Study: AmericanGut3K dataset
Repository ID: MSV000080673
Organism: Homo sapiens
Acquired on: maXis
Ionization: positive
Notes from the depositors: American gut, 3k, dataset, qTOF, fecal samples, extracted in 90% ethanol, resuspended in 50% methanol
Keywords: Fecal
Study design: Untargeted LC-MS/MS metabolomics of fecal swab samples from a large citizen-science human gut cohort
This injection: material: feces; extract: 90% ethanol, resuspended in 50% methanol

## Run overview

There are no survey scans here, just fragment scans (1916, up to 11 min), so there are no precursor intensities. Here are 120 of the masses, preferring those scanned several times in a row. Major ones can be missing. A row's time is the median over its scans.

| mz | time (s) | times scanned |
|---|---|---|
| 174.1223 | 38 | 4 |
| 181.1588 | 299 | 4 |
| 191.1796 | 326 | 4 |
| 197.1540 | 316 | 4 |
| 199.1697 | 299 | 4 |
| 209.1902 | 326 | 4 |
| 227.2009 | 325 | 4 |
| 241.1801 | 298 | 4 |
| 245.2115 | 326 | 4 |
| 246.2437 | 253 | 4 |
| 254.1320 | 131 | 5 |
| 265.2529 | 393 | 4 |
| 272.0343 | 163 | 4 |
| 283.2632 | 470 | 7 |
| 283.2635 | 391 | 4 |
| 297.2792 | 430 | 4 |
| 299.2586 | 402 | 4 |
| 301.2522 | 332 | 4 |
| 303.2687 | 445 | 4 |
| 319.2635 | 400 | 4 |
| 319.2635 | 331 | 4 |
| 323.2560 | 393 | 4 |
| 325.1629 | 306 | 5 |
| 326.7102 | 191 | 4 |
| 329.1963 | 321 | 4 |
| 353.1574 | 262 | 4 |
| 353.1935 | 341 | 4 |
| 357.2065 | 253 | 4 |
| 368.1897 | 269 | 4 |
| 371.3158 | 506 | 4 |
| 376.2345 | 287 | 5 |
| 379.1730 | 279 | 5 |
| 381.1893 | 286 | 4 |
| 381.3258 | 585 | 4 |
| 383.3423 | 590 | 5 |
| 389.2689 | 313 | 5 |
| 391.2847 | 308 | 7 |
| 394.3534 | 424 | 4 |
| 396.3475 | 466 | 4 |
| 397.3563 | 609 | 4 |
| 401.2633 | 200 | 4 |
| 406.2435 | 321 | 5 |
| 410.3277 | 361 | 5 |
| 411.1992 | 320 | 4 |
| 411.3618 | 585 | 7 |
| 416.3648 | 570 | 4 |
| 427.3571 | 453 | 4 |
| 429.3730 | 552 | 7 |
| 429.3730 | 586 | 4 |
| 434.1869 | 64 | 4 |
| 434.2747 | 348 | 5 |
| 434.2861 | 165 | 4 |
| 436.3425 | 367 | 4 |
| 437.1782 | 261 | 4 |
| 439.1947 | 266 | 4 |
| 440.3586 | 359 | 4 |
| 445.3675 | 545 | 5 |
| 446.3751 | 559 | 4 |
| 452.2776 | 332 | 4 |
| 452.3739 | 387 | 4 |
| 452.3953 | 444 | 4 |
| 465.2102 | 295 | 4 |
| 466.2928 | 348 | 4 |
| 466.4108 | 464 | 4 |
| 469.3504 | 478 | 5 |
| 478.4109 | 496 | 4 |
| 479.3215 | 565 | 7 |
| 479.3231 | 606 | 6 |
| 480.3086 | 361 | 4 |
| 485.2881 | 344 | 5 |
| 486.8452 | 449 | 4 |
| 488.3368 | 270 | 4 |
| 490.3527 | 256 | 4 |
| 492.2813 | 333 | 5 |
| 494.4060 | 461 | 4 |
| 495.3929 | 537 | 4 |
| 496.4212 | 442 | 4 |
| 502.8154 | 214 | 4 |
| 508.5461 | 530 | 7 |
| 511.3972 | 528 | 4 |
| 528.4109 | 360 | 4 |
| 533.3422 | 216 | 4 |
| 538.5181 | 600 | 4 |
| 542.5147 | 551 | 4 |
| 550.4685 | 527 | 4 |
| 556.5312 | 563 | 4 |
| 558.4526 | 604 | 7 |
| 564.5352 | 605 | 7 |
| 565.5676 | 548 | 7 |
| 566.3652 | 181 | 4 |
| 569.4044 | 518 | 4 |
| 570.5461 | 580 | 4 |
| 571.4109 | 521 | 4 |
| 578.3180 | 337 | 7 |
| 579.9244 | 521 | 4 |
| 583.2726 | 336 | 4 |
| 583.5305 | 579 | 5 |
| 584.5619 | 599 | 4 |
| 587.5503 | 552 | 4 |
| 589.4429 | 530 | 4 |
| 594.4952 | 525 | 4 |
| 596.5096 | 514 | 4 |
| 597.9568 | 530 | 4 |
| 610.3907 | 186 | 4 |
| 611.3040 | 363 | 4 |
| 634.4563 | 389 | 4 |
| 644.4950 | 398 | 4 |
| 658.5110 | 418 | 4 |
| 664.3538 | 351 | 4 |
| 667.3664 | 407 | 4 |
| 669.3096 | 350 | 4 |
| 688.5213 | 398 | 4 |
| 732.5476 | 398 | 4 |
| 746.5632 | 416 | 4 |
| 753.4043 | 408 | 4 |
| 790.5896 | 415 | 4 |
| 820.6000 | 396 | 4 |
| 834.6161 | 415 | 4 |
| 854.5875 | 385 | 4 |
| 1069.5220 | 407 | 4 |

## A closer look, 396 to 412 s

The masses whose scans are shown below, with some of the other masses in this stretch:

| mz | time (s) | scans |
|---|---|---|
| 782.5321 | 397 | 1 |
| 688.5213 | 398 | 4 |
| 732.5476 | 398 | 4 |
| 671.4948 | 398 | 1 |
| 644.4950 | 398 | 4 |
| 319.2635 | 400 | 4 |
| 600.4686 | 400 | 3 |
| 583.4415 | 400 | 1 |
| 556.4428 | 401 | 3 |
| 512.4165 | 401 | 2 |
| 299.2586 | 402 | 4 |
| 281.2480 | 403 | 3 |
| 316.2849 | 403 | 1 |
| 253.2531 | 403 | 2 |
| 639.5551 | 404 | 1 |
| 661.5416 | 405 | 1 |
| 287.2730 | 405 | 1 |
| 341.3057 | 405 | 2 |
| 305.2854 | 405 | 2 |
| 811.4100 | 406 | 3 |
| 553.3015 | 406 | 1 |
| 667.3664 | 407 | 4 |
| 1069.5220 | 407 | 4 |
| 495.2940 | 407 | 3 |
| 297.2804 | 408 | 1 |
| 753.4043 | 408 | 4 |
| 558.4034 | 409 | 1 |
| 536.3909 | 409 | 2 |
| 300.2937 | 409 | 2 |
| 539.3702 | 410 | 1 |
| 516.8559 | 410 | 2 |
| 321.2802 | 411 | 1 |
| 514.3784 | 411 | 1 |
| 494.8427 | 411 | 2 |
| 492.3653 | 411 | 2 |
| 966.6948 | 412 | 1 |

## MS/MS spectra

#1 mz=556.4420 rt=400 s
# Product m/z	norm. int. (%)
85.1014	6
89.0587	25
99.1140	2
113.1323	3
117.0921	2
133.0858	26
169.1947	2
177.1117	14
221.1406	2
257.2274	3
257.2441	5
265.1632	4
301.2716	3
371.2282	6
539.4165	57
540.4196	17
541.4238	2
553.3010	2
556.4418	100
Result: [M+NH4]+ of C28H58O9; a weak lead is Octaethylene glycol monododecyl ether, CCCCCCCCCCCCOCCOCCOCCOCCOCCOCCOCCOCCO or something close to it.
Peak assignments:
85.1014 C6H13+
89.0587 C4H9O2+
113.1323 C8H17+
371.2282 C16H35O9+ loss of C12H27N
539.4165 C28H59O9+ loss of NH3
556.4418 C28H62NO9+ (precursor)

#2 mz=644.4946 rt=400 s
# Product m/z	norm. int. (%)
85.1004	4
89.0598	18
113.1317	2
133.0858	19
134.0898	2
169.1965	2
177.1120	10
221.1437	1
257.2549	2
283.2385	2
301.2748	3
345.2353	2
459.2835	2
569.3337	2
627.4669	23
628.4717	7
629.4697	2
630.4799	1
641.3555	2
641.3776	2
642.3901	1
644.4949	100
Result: [M+NH4]+ of C32H66O11; a weak lead is CCCCCCCCCCCCOCCOCCOCCOCCOCCOCCOCCOCCOCCOCCO or something close to it.
Peak assignments:
85.1004 C6H13+
89.0598 C4H9O2+
113.1317 C8H17+
627.4669 C32H67O11+ loss of NH3
644.4949 C32H70NO11+ (precursor)

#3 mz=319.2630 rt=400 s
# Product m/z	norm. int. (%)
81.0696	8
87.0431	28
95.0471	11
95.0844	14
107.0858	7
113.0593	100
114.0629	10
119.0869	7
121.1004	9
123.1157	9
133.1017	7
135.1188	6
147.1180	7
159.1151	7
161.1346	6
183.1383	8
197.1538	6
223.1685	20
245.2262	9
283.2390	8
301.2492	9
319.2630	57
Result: The ion is C21H35O2+. A better scan would help confirm this.
Peak assignments:
81.0696 C6H9+
87.0431 C4H7O2+
107.0858 C8H11+
113.0593 C6H9O2+
121.1004 C9H13+ loss of C12H22O2
183.1383 C11H19O2+ loss of C10H16
197.1538 C12H21O2+ loss of C9H14
223.1685 C14H23O2+ loss of C7H12
245.2262 C18H29+ loss of C3H6O2
319.2630 C21H35O2+ (precursor)
Chance of each structure for C21H34O2 [M+H]+:
3alpha-hydroxy-5alpha-pregnan-20-one, CC(=O)C1CCC2C3CCC4CC(O)CCC4(C)C3CCC12C (22%)
5alpha-pregnan-20beta-ol-3-one, CC(O)C1CCC2C3CCC4CC(=O)CCC4(C)C3CCC12C (13%)
CC1CC(=O)CC2CCC3C(CCC4(C)C3CCC4(C)O)C12C (11%)
CCC1(O)CCC2C3CCC4CC(=O)CCC4(C)C3CCC21C (3%)
something else (51%)

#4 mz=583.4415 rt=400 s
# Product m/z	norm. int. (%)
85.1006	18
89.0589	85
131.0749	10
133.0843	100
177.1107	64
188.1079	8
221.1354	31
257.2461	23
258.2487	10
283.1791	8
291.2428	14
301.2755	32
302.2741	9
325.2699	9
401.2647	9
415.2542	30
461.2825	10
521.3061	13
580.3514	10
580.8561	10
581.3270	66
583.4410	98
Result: The ion is C30H63O10+. Another ion of the same compound would help confirm this.

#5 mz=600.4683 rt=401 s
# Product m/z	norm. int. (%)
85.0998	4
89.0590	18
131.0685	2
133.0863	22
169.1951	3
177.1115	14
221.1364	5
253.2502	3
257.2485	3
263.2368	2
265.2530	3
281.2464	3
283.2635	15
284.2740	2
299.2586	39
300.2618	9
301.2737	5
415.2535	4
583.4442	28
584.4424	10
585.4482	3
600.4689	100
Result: [M+NH4]+ of C30H62O10; probably Polidocanol, CCCCCCCCCCCCOCCOCCOCCOCCOCCOCCOCCOCCOCCO or a near isomer.
Peak assignments:
89.0590 C4H9O2+
169.1951 C12H25+
263.2368 C18H31O+
265.2530 C18H33O+
281.2464 C18H33O2+
283.2635 C18H35O2+
299.2586 C18H35O3+
301.2737 C18H37O3+
415.2535 C18H39O10+ loss of C12H27N
600.4689 C30H66NO10+ (precursor)

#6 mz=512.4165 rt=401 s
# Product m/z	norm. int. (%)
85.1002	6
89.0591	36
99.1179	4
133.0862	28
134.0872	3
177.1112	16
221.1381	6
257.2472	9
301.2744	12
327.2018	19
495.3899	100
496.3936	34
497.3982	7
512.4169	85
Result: [M+NH4]+ of C26H54O8; a weak lead is Dodecylheptaglycol, CCCCCCCCCCCCOCCOCCOCCOCCOCCOCCOCCO or something close to it.
Peak assignments:
85.1002 C6H13+
89.0591 C4H9O2+
221.1381 C10H21O5+
257.2472 C16H33O2+
327.2018 C14H31O8+ loss of C12H27N
495.3899 C26H55O8+ loss of NH3
512.4169 C26H58NO8+ (precursor)

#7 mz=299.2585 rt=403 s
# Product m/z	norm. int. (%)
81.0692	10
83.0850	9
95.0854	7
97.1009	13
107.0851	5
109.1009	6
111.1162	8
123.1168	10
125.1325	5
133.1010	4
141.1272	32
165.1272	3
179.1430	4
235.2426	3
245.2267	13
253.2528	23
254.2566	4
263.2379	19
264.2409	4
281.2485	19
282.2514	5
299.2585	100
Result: Ion C18H35O3+, likely [M+H]+ of C18H34O3; structure open.
Peak assignments:
81.0692 C6H9+
83.0850 C6H11+
95.0854 C7H11+
97.1009 C7H13+
107.0851 C8H11+
109.1009 C8H13+ loss of C10H22O3
111.1162 C8H15+ loss of C10H20O3
123.1168 C9H15+ loss of C9H20O3
125.1325 C9H17+ loss of C9H18O3
141.1272 C9H17O+ loss of C9H18O2
235.2426 C17H31+ loss of CH2O2 + H2O
245.2267 C18H29+ loss of 3 H2O
253.2528 C17H33O+ loss of CH2O2
299.2585 C18H35O3+ (precursor)
Chance of each structure for C18H34O3 [M+H]+:
10-Oxooctadecanoic acid, CCCCCCCCC(=O)CCCCCCCCC(=O)O (26%)
FA 18:1+1O, CCCCCCCCC1OC1CCCCCCCC(=O)O (5%)
something else (69%)

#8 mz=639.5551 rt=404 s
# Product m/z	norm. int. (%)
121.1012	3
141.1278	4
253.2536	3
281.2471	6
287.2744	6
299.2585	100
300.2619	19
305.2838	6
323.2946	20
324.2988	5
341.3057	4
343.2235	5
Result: Ion formula probably C39H75O6+.
Peak assignments:
141.1278 C9H17O+
281.2471 C18H33O2+
299.2585 C18H35O3+
305.2838 C21H37O+
323.2946 C21H39O2+

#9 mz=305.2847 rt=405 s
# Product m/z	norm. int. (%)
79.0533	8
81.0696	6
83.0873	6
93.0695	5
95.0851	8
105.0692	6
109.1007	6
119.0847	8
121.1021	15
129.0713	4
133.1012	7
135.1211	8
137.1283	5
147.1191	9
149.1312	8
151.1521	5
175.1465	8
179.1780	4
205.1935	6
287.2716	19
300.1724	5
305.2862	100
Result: Fragments with one fitting formula: 109.1007 C8H13+, 95.0851 C7H11+, 93.0695 C7H9+, 81.0696 C6H9+. No formula scored well. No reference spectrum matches.

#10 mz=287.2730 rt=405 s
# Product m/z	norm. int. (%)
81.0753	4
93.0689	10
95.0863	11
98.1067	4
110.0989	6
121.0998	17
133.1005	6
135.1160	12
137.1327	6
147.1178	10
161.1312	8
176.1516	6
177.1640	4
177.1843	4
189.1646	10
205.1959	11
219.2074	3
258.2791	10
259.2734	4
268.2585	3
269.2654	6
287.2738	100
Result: Ion formula probably C21H35+.

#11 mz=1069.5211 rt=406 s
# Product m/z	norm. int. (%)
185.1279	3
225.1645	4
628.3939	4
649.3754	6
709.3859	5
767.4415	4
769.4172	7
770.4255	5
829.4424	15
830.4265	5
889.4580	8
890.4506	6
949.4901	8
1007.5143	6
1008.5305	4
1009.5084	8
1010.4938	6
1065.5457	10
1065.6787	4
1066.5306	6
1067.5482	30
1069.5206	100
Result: Ion formula probably C51H82NaO22+. A better scan would help confirm this.

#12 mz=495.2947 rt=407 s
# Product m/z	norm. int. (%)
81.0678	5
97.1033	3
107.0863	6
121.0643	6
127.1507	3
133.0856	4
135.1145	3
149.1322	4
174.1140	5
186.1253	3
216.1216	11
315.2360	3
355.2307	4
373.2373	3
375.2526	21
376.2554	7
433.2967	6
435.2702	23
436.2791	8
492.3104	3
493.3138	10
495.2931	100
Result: Ion formula probably C27H43O8+.

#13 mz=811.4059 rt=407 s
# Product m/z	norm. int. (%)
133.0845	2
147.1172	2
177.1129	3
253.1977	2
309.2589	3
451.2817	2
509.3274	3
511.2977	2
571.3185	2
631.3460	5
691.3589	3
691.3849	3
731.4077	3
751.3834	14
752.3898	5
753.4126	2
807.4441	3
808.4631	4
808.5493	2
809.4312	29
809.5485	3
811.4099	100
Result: Ion formula probably C39H64NaO16+. A better scan would help confirm this.

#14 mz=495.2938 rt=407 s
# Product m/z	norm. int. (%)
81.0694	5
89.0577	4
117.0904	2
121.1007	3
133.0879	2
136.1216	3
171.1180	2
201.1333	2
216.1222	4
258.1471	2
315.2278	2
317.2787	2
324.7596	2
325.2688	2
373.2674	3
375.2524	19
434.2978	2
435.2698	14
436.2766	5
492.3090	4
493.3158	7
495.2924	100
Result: Ion formula probably C25H44NaO8+. A better scan would help confirm this.

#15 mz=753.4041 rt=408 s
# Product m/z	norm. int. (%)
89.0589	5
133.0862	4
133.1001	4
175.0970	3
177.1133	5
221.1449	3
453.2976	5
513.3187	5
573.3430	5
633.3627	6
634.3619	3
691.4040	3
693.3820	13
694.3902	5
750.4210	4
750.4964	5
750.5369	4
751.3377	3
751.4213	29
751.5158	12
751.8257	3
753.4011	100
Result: Neutral losses: C2H4O2 to 693.3820. No formula scored well. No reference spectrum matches.

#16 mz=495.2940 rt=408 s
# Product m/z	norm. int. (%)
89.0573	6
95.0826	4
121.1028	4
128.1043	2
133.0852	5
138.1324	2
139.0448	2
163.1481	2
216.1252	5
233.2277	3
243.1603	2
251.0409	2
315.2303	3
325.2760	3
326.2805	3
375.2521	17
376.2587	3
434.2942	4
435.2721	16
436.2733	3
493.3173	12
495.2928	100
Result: Ion formula probably C25H44NaO8+. A better scan would help confirm this.

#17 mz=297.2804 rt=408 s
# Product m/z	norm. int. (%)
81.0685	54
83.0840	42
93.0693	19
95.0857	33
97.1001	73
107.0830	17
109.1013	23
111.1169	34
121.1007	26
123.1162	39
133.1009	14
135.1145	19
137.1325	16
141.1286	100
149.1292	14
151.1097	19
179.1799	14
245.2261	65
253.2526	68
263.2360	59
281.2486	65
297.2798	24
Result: Fragments with one fitting formula: 137.1325 C10H17+, 111.1169 C8H15+, 109.1013 C8H13+, 95.0857 C7H11+, 93.0693 C7H9+. No formula scored well. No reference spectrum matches.

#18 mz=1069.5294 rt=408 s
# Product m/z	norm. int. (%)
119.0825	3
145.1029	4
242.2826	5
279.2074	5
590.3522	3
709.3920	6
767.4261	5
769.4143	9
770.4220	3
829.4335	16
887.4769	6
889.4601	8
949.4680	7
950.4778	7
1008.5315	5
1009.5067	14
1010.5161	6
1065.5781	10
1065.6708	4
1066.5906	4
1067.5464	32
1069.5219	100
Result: Neutral losses: C2H4O2 to 1009.5067. No formula scored well. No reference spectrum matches.

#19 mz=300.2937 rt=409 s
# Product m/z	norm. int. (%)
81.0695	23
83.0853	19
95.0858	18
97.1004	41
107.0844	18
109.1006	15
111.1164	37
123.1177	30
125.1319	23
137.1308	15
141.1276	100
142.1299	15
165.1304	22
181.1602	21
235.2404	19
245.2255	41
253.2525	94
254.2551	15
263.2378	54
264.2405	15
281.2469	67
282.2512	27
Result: Fragments with one fitting formula: 95.0858 C7H11+, 83.0853 C6H11+, 81.0695 C6H9+. No formula scored well. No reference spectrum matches.

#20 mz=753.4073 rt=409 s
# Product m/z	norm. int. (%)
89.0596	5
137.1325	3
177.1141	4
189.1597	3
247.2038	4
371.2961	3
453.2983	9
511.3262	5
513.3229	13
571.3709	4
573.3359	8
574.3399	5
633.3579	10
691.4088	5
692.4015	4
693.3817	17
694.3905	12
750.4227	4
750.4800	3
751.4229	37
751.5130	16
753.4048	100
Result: Fragments with one fitting formula: 137.1325 C10H17+, 89.0596 C4H9O2+. No formula scored well. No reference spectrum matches.

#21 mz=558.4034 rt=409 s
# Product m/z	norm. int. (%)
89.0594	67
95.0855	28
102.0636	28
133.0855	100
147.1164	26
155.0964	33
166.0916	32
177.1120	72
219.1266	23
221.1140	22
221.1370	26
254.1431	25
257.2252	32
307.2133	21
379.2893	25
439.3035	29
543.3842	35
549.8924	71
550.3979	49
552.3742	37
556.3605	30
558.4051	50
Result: Fragments with one fitting formula: 147.1164 C11H15+, 95.0855 C7H11+, 89.0594 C4H9O2+. Often a marker: 89.0594 (polyethylene glycol unit); isomers are possible. No formula scored well. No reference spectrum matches.

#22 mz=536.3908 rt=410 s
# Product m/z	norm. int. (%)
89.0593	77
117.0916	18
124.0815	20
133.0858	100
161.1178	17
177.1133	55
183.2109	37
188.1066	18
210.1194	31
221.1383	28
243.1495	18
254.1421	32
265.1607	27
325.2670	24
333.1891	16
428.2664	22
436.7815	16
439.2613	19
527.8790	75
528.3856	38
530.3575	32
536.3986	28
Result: Fragments with one fitting formula: 89.0593 C4H9O2+. Often a marker: 89.0593 (polyethylene glycol unit); isomers are possible. No formula scored well. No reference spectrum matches.

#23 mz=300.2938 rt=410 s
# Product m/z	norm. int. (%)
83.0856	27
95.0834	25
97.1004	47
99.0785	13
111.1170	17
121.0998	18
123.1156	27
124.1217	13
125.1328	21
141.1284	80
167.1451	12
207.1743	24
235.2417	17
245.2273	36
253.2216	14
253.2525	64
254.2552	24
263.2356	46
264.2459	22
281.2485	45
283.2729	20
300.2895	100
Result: Fragments with one fitting formula: 83.0856 C6H11+. No formula scored well. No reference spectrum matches.

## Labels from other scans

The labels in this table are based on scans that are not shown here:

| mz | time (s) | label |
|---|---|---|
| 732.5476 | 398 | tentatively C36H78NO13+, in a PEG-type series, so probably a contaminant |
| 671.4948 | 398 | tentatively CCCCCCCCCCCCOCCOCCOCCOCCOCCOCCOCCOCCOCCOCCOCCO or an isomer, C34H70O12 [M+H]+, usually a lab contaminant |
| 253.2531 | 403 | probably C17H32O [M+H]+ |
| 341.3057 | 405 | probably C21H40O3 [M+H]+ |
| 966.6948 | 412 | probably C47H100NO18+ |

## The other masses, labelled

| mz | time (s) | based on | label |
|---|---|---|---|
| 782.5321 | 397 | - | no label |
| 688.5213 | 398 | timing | probably [M+NH4]+ of the molecule that gives 671.4948 (C34H70O12), usually a lab contaminant |
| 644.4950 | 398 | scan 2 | tentatively CCCCCCCCCCCCOCCOCCOCCOCCOCCOCCOCCOCCOCCOCCO or an isomer, C32H66O11 [M+NH4]+, usually a lab contaminant |
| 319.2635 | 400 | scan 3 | probably C21H35O2+ |
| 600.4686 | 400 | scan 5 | likely Polidocanol or an isomer, C30H62O10 [M+NH4]+, usually a lab contaminant |
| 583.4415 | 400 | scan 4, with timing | probably [M+H]+ of the molecule that gives 600.4686 (likely Polidocanol or an isomer), usually a lab contaminant |
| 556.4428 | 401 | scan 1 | tentatively Octaethylene glycol monododecyl ether or an isomer, C28H58O9 [M+NH4]+, usually a lab contaminant |
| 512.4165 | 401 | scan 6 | tentatively Dodecylheptaglycol or an isomer, C26H54O8 [M+NH4]+, usually a lab contaminant |
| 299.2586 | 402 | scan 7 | probably C18H34O3 [M+H]+ |
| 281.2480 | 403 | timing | probably [M+H-H2O]+ of the molecule that gives 299.2586 (C18H34O3) |
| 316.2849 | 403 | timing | probably [M+NH4]+ of the molecule that gives 299.2586 (C18H34O3) |
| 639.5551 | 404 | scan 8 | tentatively C39H75O6+ |
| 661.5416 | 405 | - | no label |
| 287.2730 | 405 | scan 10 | tentatively C21H35+ |
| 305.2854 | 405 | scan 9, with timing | probably [M+H-2H2O]+ of the molecule that gives 341.3057 (C21H40O3) |
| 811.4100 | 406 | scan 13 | tentatively C39H64NaO16+ |
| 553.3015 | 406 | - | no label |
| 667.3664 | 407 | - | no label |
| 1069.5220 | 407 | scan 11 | tentatively C51H82NaO22+ |
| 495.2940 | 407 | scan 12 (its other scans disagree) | tentatively C27H43O8+ |
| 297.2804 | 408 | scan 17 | no label |
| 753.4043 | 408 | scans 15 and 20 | no label |
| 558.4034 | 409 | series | probably a PEG-type polymer or detergent, in a series with steps of C2H4O |
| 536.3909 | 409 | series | probably a PEG-type polymer or detergent, in a series with steps of C2H4O |
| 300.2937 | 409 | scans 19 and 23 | no label |
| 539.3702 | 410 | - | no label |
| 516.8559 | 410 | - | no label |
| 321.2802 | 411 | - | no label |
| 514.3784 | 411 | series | probably a PEG-type polymer or detergent, in a series with steps of C2H4O |
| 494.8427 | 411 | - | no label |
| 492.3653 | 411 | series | probably a PEG-type polymer or detergent, in a series with steps of C2H4O |

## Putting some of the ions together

- At 398 s, 2 masses probably come from one molecule, tentatively CCCCCCCCCCCCOCCOCCOCCOCCOCCOCCOCCOCCOCCOCCOCCO or an isomer (C34H70O12), usually a lab contaminant: 671.4948 [M+H]+ and 688.5213 [M+NH4]+.
- At 400 s, 2 masses probably come from one molecule, likely Polidocanol or an isomer (C30H62O10), usually a lab contaminant: 600.4686 [M+NH4]+ and 583.4415 [M+H]+.
- At 402 s, 3 masses probably come from one molecule, C18H34O3: 299.2586 [M+H]+, 316.2849 [M+NH4]+ and 281.2480 [M+H-H2O]+.
- At 405 s, 2 masses probably come from one molecule, C21H40O3: 341.3057 [M+H]+ and 305.2854 [M+H-2H2O]+.